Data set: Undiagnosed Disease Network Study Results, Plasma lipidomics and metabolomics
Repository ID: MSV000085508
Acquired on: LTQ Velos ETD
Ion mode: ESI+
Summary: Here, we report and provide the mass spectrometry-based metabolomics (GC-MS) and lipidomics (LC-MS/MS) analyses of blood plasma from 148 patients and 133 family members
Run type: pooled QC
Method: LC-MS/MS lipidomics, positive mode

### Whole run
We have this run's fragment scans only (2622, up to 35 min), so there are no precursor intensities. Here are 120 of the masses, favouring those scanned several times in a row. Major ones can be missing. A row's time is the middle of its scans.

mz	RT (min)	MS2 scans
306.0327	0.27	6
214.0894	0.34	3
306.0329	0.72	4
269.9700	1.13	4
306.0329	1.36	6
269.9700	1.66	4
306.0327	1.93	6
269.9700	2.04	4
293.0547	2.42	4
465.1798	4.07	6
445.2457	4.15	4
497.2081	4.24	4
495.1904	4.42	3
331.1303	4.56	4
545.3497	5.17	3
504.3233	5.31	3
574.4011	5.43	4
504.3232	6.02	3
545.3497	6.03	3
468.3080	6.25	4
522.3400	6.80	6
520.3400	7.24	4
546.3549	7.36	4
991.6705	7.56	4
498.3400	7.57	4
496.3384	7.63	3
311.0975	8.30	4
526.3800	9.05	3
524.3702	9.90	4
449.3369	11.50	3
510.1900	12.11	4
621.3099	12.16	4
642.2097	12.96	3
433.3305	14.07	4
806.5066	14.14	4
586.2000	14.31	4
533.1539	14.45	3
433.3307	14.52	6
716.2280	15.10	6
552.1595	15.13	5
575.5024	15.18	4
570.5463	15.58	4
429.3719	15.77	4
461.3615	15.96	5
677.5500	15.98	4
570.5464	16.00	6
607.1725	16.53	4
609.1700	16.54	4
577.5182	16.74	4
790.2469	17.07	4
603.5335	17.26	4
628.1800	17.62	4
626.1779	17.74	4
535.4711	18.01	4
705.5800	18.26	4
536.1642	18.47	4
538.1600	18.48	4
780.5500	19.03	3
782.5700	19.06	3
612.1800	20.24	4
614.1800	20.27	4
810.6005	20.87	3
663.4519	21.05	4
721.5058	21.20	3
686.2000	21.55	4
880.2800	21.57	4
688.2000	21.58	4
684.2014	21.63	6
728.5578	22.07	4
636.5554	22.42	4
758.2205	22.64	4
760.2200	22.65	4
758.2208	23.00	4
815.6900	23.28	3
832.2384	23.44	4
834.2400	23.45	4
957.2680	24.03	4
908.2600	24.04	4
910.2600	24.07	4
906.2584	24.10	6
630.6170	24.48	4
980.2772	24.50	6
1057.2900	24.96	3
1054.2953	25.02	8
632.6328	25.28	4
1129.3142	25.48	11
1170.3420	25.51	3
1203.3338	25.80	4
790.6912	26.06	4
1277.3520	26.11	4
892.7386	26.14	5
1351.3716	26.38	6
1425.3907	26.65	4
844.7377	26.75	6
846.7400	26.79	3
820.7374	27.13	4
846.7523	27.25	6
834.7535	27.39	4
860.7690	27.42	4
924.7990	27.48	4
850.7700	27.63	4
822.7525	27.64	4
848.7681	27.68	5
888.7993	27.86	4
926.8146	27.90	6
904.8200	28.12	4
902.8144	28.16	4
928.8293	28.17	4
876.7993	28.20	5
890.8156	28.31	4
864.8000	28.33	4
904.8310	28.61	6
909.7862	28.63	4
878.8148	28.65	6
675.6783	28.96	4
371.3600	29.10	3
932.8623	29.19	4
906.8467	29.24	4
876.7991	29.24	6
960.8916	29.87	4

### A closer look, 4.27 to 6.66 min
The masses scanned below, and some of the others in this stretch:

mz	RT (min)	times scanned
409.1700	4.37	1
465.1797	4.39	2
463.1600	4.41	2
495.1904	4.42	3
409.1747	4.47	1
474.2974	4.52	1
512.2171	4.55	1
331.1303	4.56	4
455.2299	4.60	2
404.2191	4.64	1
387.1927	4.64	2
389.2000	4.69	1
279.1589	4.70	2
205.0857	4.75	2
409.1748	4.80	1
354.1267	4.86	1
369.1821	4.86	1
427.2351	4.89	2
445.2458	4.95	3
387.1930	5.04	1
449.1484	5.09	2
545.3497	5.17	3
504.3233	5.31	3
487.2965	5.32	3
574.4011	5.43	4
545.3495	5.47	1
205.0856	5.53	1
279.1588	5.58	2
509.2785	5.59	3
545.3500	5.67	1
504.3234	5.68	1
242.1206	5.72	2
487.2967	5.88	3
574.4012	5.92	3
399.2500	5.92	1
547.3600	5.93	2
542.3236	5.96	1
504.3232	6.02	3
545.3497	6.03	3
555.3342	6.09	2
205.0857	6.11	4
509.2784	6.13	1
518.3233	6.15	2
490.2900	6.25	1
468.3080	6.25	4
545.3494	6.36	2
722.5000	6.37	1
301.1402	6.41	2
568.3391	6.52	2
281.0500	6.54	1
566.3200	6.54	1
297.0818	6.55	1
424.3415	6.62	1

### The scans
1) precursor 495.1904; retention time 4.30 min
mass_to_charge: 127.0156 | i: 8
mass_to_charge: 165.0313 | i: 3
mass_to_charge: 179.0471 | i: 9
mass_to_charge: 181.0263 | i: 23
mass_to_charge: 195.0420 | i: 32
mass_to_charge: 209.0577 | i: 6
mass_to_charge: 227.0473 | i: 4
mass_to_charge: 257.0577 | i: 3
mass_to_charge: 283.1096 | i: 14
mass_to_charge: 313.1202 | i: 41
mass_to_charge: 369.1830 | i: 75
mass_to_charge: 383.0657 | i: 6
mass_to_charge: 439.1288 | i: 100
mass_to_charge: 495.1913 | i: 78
Candidate ion formulas, none certain: C21H37O9P2+, score 0.82. The first would be C21H36O9P2 as [M+H]+. Assuming C21H37O9P2+: fragments: 439.1288 C17H29O9P2+, 383.0657 C13H21O9P2+, 369.1830 C19H30O5P+, 313.1202 C15H22O5P+, 283.1096 C14H20O4P+, 227.0473 C10H12O4P+, 209.0577 C7H14O5P+, 195.0420 C6H12O5P+, 181.0263 C5H10O5P+, 179.0471 C6H12O4P+, 127.0156 C2H8O4P+. Mass differences fit C4H8 to 439.1288.

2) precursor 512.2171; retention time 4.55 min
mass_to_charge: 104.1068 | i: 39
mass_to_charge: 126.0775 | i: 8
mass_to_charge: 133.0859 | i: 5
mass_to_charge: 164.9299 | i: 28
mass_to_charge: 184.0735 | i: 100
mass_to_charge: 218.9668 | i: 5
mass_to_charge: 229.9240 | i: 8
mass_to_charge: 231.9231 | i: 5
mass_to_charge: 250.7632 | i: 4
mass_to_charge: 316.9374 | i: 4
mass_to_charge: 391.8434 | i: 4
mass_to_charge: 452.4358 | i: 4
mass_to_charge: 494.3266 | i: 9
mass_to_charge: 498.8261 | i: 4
Small ions: 133.0859 C6H13O3+, 104.1068 C5H14NO+. Possible markers: 104.1068 (choline).

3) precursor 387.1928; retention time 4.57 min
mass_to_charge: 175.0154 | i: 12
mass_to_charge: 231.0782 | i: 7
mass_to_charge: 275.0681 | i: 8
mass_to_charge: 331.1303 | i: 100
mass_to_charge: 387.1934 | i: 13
Candidate ion formulas, none certain: C19H32O6P+, score 0.52. Assuming C19H32O6P+: peaks explained: 331.1303 C15H24O6P+, 275.0681 C11H16O6P+, 231.0782 C10H16O4P+, 175.0154 C6H8O4P+. Mass differences fit C4H8 to 331.1303.

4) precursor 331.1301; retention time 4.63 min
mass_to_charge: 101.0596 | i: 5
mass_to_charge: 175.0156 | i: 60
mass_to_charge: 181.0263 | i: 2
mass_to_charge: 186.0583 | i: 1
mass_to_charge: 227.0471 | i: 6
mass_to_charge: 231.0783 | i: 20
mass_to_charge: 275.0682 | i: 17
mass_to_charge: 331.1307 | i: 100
Best ion formula, uncertain: C15H24O6P+. (p = 0.50).
Peak formulas, by exact mass:
- 101.0596 = C5H9O2+
- 175.0156 = C6H8O4P+ loss of C9H16O2
- 227.0471 = C10H12O4P+ loss of C5H12O2
- 231.0783 = C10H16O4P+ loss of C5H8O2
- 275.0682 = C11H16O6P+ loss of C4H8
- 331.1307 = precursor
Candidates for C15H23O6P [M+H]+, with the chance of each:
- CCCCOP(=O)(OCC1(CO)COC1)Oc1ccccc1 (in silico) 0.15
- none of these 0.85

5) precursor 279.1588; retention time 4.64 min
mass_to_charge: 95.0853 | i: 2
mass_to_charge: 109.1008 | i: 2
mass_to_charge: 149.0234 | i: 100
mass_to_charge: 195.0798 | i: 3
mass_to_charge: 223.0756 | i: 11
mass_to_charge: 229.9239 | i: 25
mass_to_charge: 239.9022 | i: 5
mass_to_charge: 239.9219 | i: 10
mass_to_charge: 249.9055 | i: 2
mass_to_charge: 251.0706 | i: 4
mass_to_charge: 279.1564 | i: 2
Ion C16H23O4+, likely [M+H]+ of C16H22O4; structure open. This scan alone may not settle the call. (p = 0.76).
Peak formulas, by exact mass:
- 149.0234 = C8H5O3+ loss of C8H18O
- 279.1564 = precursor
Candidates for C16H22O4 [M+H]+, with the chance of each:
- Dibutyl phthalate, CCCCOC(=O)c1ccccc1C(=O)OCCCC 0.08
- Diisobutyl phthalate, CC(C)COC(=O)c1ccccc1C(=O)OCC(C)C 0.04
- none of these 0.88

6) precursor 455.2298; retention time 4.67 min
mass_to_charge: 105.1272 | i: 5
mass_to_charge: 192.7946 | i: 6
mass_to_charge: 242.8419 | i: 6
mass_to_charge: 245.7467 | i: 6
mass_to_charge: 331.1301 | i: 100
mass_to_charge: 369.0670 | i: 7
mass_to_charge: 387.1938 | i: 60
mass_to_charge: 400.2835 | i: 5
Best ion formula, uncertain: C25H27N8O+. This scan alone may not settle the call. (p = 0.69).
Peak formulas, by exact mass:
- 331.1301 = C18H15N6O+ loss of C7H12N2
- 387.1938 = C22H23N6O+ loss of C3H4N2

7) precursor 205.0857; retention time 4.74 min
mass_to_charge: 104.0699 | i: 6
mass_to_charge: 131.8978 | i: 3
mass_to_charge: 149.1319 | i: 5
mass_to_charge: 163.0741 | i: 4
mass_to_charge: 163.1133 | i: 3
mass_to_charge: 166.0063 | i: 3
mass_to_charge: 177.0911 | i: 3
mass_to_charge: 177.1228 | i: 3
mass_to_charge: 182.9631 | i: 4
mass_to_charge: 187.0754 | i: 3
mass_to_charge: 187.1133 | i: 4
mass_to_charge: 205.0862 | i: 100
Best ion formula, uncertain: C12H13O3+. This scan alone may not settle the call.

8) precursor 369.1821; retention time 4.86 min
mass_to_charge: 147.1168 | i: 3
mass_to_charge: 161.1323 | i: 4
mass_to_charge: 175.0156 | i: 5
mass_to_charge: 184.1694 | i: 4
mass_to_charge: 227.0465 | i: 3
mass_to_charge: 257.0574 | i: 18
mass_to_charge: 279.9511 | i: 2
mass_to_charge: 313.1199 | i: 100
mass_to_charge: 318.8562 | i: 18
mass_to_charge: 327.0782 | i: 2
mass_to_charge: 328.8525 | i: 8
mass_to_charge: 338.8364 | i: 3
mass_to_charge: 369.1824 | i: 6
Best ion formula, uncertain: C21H25N2O4+. This scan alone may not settle the call.

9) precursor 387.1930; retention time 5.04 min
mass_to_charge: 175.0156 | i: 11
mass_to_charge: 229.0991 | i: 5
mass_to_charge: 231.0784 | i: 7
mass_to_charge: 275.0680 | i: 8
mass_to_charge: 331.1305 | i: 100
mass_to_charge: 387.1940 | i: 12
Candidate ion formulas, none certain: C19H32O6P+, score 0.20. Mass differences fit C4H8 to 331.1305.

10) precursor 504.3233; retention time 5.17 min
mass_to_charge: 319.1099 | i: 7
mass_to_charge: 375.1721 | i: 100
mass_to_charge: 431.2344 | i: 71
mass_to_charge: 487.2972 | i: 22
Best ion formula, uncertain: C29H47NO4P+. (p = 0.59).
Peak formulas, by exact mass:
- 319.1099 = C17H20O4P+ loss of C12H27N
- 375.1721 = C21H28O4P+ loss of C8H19N
- 431.2344 = C25H36O4P+ loss of C4H11N
- 487.2972 = C29H44O4P+ loss of NH3
Candidates for C29H43O4P [M+NH4]+, with the chance of each:
- CC(C)(C)c1cc2c(c(C(C)(C)C)c1)OP(=O)(O)Oc1c(cc(C(C)(C)C)cc1C(C)(C)C)C2 0.47
- none of these 0.53

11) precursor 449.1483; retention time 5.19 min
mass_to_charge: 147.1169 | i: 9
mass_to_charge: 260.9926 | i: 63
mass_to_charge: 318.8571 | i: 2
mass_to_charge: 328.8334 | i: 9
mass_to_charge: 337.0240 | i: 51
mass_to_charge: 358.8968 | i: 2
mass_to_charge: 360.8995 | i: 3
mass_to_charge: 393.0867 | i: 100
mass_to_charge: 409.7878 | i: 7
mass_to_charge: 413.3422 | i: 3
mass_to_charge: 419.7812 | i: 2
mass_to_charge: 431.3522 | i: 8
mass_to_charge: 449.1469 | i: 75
Candidate ion formulas, none certain: C20H25N4O6S+, score 0.19. Mass differences fit C4H8 to 393.0867. Small ions: 147.1169 C11H15+.

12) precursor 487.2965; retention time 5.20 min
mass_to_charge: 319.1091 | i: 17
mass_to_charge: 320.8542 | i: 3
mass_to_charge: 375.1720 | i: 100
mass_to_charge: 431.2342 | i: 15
Tentatively CC(C)(C)c1cc2c(c(C(C)(C)C)c1)OP(=O)(O)Oc1c(cc(C(C)(C)C)cc1C(C)(C)C)C2 (C29H43O4P, [M+H]+). (p = 0.52).
Peak formulas, by exact mass:
- 319.1091 = C17H20O4P+ loss of C12H24
- 375.1720 = C21H28O4P+ loss of C8H16
- 431.2342 = C25H36O4P+ loss of C4H8
Candidates for C29H43O4P [M+H]+, with the chance of each:
- CC(C)(C)c1cc2c(c(C(C)(C)C)c1)OP(=O)(O)Oc1c(cc(C(C)(C)C)cc1C(C)(C)C)C2 0.52
- none of these 0.48

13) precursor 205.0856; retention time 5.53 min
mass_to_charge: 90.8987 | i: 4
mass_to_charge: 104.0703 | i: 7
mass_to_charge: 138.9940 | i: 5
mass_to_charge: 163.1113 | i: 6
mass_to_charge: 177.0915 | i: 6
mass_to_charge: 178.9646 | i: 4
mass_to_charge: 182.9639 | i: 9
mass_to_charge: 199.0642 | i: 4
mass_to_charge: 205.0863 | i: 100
Best ion formula, uncertain: C12H13O3+. This scan alone may not settle the call.

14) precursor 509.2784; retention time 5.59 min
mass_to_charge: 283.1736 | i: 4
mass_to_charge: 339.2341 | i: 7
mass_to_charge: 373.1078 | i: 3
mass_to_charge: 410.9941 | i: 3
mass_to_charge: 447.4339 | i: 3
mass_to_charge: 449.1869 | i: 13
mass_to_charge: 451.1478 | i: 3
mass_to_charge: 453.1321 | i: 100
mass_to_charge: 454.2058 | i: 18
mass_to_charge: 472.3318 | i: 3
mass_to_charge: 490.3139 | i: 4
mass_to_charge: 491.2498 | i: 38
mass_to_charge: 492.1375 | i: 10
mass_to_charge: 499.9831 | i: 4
Best ion formula, uncertain: C29H43NaO4P+. Another ion of the same compound would help confirm this. Much of the strong signal is not assigned to this ion.

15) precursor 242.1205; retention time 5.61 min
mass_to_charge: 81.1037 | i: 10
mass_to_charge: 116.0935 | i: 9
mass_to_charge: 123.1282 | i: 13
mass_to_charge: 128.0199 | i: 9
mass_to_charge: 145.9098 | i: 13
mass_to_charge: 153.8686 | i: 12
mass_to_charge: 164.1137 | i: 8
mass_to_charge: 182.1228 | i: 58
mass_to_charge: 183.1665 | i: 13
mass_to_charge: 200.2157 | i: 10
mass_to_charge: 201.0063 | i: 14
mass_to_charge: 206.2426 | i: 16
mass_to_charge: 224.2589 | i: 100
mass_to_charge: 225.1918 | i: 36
Best ion formula, uncertain: C12H20NO2S+. This scan alone may not settle the call. Much of the strong signal is not assigned to this ion.

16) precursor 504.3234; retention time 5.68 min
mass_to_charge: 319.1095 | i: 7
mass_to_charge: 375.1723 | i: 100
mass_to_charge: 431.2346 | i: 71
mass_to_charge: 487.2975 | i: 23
Best ion formula, uncertain: C29H47NO4P+. (p = 0.59).
Peak formulas, by exact mass:
- 319.1095 = C17H20O4P+ loss of C12H27N
- 375.1723 = C21H28O4P+ loss of C8H19N
- 431.2346 = C25H36O4P+ loss of C4H11N
- 487.2975 = C29H44O4P+ loss of NH3
Candidates for C29H43O4P [M+NH4]+, with the chance of each:
- CC(C)(C)c1cc2c(c(C(C)(C)C)c1)OP(=O)(O)Oc1c(cc(C(C)(C)C)cc1C(C)(C)C)C2 0.47
- none of these 0.53

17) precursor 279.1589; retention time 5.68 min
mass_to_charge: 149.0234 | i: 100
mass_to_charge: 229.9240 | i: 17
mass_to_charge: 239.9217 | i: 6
Ion C16H23O4+, likely [M+H]+ of C16H22O4; structure open. (p = 0.92). Likely class: Benzene and substituted derivatives.
Peak formulas, by exact mass:
- 149.0234 = C8H5O3+ loss of C8H18O

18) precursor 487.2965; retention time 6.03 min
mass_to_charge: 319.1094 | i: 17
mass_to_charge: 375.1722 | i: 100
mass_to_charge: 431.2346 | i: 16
Tentatively CC(C)(C)c1cc2c(c(C(C)(C)C)c1)OP(=O)(O)Oc1c(cc(C(C)(C)C)cc1C(C)(C)C)C2 (C29H43O4P, [M+H]+). (p = 0.53). Likely class: Organic phosphoric acids and derivatives.
Peak formulas, by exact mass:
- 319.1094 = C17H20O4P+ loss of C12H24
- 375.1722 = C21H28O4P+ loss of C8H16
- 431.2346 = C25H36O4P+ loss of C4H8
Candidates for C29H43O4P [M+H]+, with the chance of each:
- CC(C)(C)c1cc2c(c(C(C)(C)C)c1)OP(=O)(O)Oc1c(cc(C(C)(C)C)cc1C(C)(C)C)C2 0.53
- CC(C)(C)c1ccc2c(C(C)(C)C)c1Cc1c(C(C)(C)C)ccc(c1C(C)(C)C)OP(=O)(O)O2 0.04
- COP1(=O)Oc2c(cc(C(C)(C)C)cc2C(C)(C)C)-c2cc(C(C)(C)C)cc(C(C)(C)C)c2O1 0.04
- CC(C)(C)c1cc2c(c(C(C)(C)C)c1)Cc1c(cc(C(C)(C)C)cc1C(C)(C)C)OP(=O)(O)O2 0.04
- none of these 0.35

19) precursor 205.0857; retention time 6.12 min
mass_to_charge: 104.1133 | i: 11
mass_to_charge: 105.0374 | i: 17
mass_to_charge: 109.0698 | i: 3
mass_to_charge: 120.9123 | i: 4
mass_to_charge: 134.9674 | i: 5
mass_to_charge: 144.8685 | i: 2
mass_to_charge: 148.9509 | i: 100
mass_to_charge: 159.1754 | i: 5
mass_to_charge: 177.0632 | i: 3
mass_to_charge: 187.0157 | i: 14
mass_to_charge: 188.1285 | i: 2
Best ion formula, uncertain: C12H13O3+. This scan alone may not settle the call. Much of the strong signal is not assigned to this ion.

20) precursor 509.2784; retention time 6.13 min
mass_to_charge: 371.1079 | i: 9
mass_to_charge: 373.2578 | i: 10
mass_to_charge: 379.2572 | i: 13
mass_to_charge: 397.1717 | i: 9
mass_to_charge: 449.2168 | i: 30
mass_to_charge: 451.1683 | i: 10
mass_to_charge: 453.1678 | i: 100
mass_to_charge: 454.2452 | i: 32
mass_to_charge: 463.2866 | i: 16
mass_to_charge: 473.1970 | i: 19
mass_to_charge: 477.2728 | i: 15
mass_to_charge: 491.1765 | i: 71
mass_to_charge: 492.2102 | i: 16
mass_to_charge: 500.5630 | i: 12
Best ion formula, uncertain: C29H43NaO4P+. Another ion of the same compound would help confirm this. Much of the strong signal is not assigned to this ion.

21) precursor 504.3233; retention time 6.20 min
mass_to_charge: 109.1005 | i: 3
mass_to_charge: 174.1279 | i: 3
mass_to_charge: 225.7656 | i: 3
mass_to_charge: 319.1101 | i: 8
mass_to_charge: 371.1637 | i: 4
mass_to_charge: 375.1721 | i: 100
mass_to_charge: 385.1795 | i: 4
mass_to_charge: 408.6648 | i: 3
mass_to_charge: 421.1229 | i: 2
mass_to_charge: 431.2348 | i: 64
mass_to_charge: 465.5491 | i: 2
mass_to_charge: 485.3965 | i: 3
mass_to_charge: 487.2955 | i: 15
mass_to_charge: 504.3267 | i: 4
Best ion formula, uncertain: C29H47NO4P+. (p = 0.59).
Peak formulas, by exact mass:
- 319.1101 = C17H20O4P+ loss of C12H27N
- 375.1721 = C21H28O4P+ loss of C8H19N
- 431.2348 = C25H36O4P+ loss of C4H11N
- 487.2955 = C29H44O4P+ loss of NH3
- 504.3267 = precursor
Candidates for C29H43O4P [M+NH4]+, with the chance of each:
- CC(C)(C)c1cc2c(c(C(C)(C)C)c1)OP(=O)(O)Oc1c(cc(C(C)(C)C)cc1C(C)(C)C)C2 0.47
- none of these 0.53

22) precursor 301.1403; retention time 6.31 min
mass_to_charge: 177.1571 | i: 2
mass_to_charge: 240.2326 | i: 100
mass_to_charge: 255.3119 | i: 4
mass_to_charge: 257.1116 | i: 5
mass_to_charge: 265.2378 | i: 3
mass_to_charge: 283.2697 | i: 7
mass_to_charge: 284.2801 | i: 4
Composition C16H22NaO4+; not identified further. Another ion of the same compound would help confirm this. Much of the strong signal is not assigned to this ion.

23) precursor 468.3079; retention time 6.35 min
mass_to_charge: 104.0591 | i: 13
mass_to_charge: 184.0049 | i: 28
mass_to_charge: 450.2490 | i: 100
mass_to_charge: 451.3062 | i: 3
Best ion formula, uncertain: C22H47NO7P+. Much of the strong signal is not assigned to this ion.

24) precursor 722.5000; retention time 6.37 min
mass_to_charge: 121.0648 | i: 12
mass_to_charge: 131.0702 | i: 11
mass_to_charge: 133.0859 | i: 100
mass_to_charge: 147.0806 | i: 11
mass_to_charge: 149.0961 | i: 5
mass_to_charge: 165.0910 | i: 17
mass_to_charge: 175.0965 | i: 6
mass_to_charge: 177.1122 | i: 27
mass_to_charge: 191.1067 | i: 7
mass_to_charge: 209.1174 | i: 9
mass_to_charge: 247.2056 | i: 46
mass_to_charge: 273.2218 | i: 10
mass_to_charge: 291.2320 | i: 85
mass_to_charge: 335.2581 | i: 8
Tentatively CCCCCCCCCc1ccc(OCCOCCOCCOCCOCCOCCOCCOCCOCCOCCOCCO)cc1 or a related isomer (C37H68O12, [M+NH4]+). (p = 0.53).
Peak formulas, by exact mass:
- 121.0648 = C8H9O+
- 131.0702 = C6H11O3+
- 133.0859 = C6H13O3+
- 147.0806 = C10H11O+
- 149.0961 = C10H13O+
- 165.0910 = C10H13O2+
- 175.0965 = C8H15O4+
- 177.1122 = C8H17O4+
- 191.1067 = C12H15O2+
- 209.1174 = C12H17O3+
- 247.2056 = C17H27O+
- 273.2218 = C19H29O+
- 291.2320 = C19H31O2+
- 335.2581 = C21H35O3+
Candidates for C37H68O12 [M+NH4]+, with the chance of each:
- CCCCCCCCCc1ccc(OCCOCCOCCOCCOCCOCCOCCOCCOCCOCCOCCO)cc1 0.39
- CCCCCCC(C)(C)c1ccc(OCCOCCOCCOCCOCCOCCOCCOCCOCCOCCOCCO)cc1 0.05
- CCC(C)CCC(CC)c1ccc(OCCOCCOCCOCCOCCOCCOCCOCCOCCOCCOCCO)cc1 0.05
- CCCCCC(C)(CC)c1ccc(OCCOCCOCCOCCOCCOCCOCCOCCOCCOCCOCCO)cc1 0.04
- none of these 0.47

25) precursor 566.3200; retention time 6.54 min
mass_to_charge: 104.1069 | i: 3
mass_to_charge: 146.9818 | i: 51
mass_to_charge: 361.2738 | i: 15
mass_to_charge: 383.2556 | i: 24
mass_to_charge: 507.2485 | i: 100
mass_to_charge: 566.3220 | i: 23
Likely the lipid LPC 20:4 (C28H50NO7P, [M+Na]+). (p = 0.85).
Peak formulas, by exact mass:
- 146.9818 = C2H5NaO4P+
- 361.2738 = C23H37O3+
- 507.2485 = C25H41NaO7P+ loss of C3H9N
- 566.3220 = precursor

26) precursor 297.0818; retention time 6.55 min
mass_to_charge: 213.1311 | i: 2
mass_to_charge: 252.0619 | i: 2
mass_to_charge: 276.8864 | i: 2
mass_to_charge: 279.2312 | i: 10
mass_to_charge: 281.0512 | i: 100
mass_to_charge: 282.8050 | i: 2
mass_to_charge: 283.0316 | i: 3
Tentatively Fluzinamide, CNC(=O)N1CC(Oc2cccc(C(F)(F)F)c2)C1 (C12H13F3N2O2, [M+Na]+). (p = 0.62).
Peak formulas, by exact mass:
- 281.0512 = C11H9F3N2NaO2+ loss of CH4
Candidates for C12H13F3N2O2 [M+Na]+, with the chance of each:
- Fluzinamide, CNC(=O)N1CC(Oc2cccc(C(F)(F)F)c2)C1 0.62
- none of these 0.38

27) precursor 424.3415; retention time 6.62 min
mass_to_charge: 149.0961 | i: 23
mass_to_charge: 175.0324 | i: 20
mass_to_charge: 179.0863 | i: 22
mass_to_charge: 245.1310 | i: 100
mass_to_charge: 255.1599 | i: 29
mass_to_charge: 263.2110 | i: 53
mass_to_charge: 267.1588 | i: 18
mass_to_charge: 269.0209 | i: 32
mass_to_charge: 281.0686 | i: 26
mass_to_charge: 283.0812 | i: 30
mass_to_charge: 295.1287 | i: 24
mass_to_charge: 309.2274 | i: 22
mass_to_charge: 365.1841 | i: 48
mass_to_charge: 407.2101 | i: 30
Best ion formula, uncertain: C25H46NO4+. Much of the strong signal is not assigned to this ion.

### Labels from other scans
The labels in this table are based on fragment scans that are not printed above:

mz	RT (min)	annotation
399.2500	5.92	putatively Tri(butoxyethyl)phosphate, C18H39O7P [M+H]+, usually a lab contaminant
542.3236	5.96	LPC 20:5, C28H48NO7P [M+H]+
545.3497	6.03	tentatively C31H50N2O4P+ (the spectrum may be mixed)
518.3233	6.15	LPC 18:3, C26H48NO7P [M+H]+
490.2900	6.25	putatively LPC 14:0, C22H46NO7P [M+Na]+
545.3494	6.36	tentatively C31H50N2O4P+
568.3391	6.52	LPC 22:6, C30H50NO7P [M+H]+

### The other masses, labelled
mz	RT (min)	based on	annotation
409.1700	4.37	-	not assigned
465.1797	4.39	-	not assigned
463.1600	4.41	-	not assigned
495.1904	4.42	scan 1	not assigned
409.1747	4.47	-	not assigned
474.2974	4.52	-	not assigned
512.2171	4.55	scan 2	not assigned
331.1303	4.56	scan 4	tentatively C15H24O6P+
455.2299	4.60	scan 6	tentatively C25H27N8O+
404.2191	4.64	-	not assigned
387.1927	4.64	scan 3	not assigned
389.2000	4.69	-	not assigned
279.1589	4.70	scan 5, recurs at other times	probably C16H22O4 [M+H]+ (perhaps background, or a peak's tail)
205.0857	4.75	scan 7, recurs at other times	tentatively C12H13O3+ (perhaps background, or a peak's tail)
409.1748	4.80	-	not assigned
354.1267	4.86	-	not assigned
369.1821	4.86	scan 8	tentatively C21H25N2O4+
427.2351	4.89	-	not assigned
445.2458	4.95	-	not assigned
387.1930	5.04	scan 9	not assigned
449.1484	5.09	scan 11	not assigned
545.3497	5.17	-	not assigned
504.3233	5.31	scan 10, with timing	probably [M+NH4]+ of the molecule that gives 487.2965 (C29H43O4P), usually a lab contaminant
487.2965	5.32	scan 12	tentatively CC(C)(C)c1cc2c(c(C(C)(C)C)c1)OP(=O)(O)Oc1c(cc(C(C)(C)C)cc1C(C)(C)C)C2, C29H43O4P [M+H]+, usually a lab contaminant
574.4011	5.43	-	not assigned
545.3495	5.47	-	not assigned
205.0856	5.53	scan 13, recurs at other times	tentatively C12H13O3+ (perhaps background, or a peak's tail)
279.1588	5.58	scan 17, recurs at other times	probably C16H22O4 [M+H]+ (perhaps background, or a peak's tail)
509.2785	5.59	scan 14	tentatively C29H43NaO4P+ (the spectrum may be mixed)
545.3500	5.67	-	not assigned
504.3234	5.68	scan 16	tentatively C29H47NO4P+
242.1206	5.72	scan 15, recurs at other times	tentatively C12H20NO2S+ (the spectrum may be mixed) (perhaps background, or a peak's tail)
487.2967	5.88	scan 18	tentatively CC(C)(C)c1cc2c(c(C(C)(C)C)c1)OP(=O)(O)Oc1c(cc(C(C)(C)C)cc1C(C)(C)C)C2, C29H43O4P [M+H]+, usually a lab contaminant
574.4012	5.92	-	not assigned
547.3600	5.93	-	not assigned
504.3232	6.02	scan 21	tentatively C29H47NO4P+
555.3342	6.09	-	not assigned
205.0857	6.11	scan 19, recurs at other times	tentatively C12H13O3+ (the spectrum may be mixed) (perhaps background, or a peak's tail)
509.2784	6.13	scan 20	tentatively C29H43NaO4P+ (the spectrum may be mixed)
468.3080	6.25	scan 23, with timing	probably [M+H]+ of the molecule that gives 490.2900 (putatively LPC 14:0)
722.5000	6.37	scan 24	tentatively CCCCCCCCCc1ccc(OCCOCCOCCOCCOCCOCCOCCOCCOCCOCCOCCO)cc1 or an isomer, C37H68O12 [M+NH4]+, usually a lab contaminant
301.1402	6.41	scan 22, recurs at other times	probably C16H22NaO4+ (the spectrum may be mixed) (perhaps background, or a peak's tail)
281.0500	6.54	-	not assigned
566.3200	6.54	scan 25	likely LPC 20:4, C28H50NO7P [M+Na]+
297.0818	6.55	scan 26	tentatively Fluzinamide, C12H13F3N2O2 [M+Na]+
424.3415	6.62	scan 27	tentatively C25H46NO4+ (the spectrum may be mixed)

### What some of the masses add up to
- At 5.32 min, 2 masses probably come from one molecule, tentatively CC(C)(C)c1cc2c(c(C(C)(C)C)c1)OP(=O)(O)Oc1c(cc(C(C)(C)C)cc1C(C)(C)C)C2 (C29H43O4P), usually a lab contaminant: 487.2965 [M+H]+ and 504.3233 [M+NH4]+.
- At 6.25 min, 2 masses probably come from one molecule, putatively LPC 14:0 (C22H46NO7P): 490.2900 [M+Na]+ and 468.3080 [M+H]+.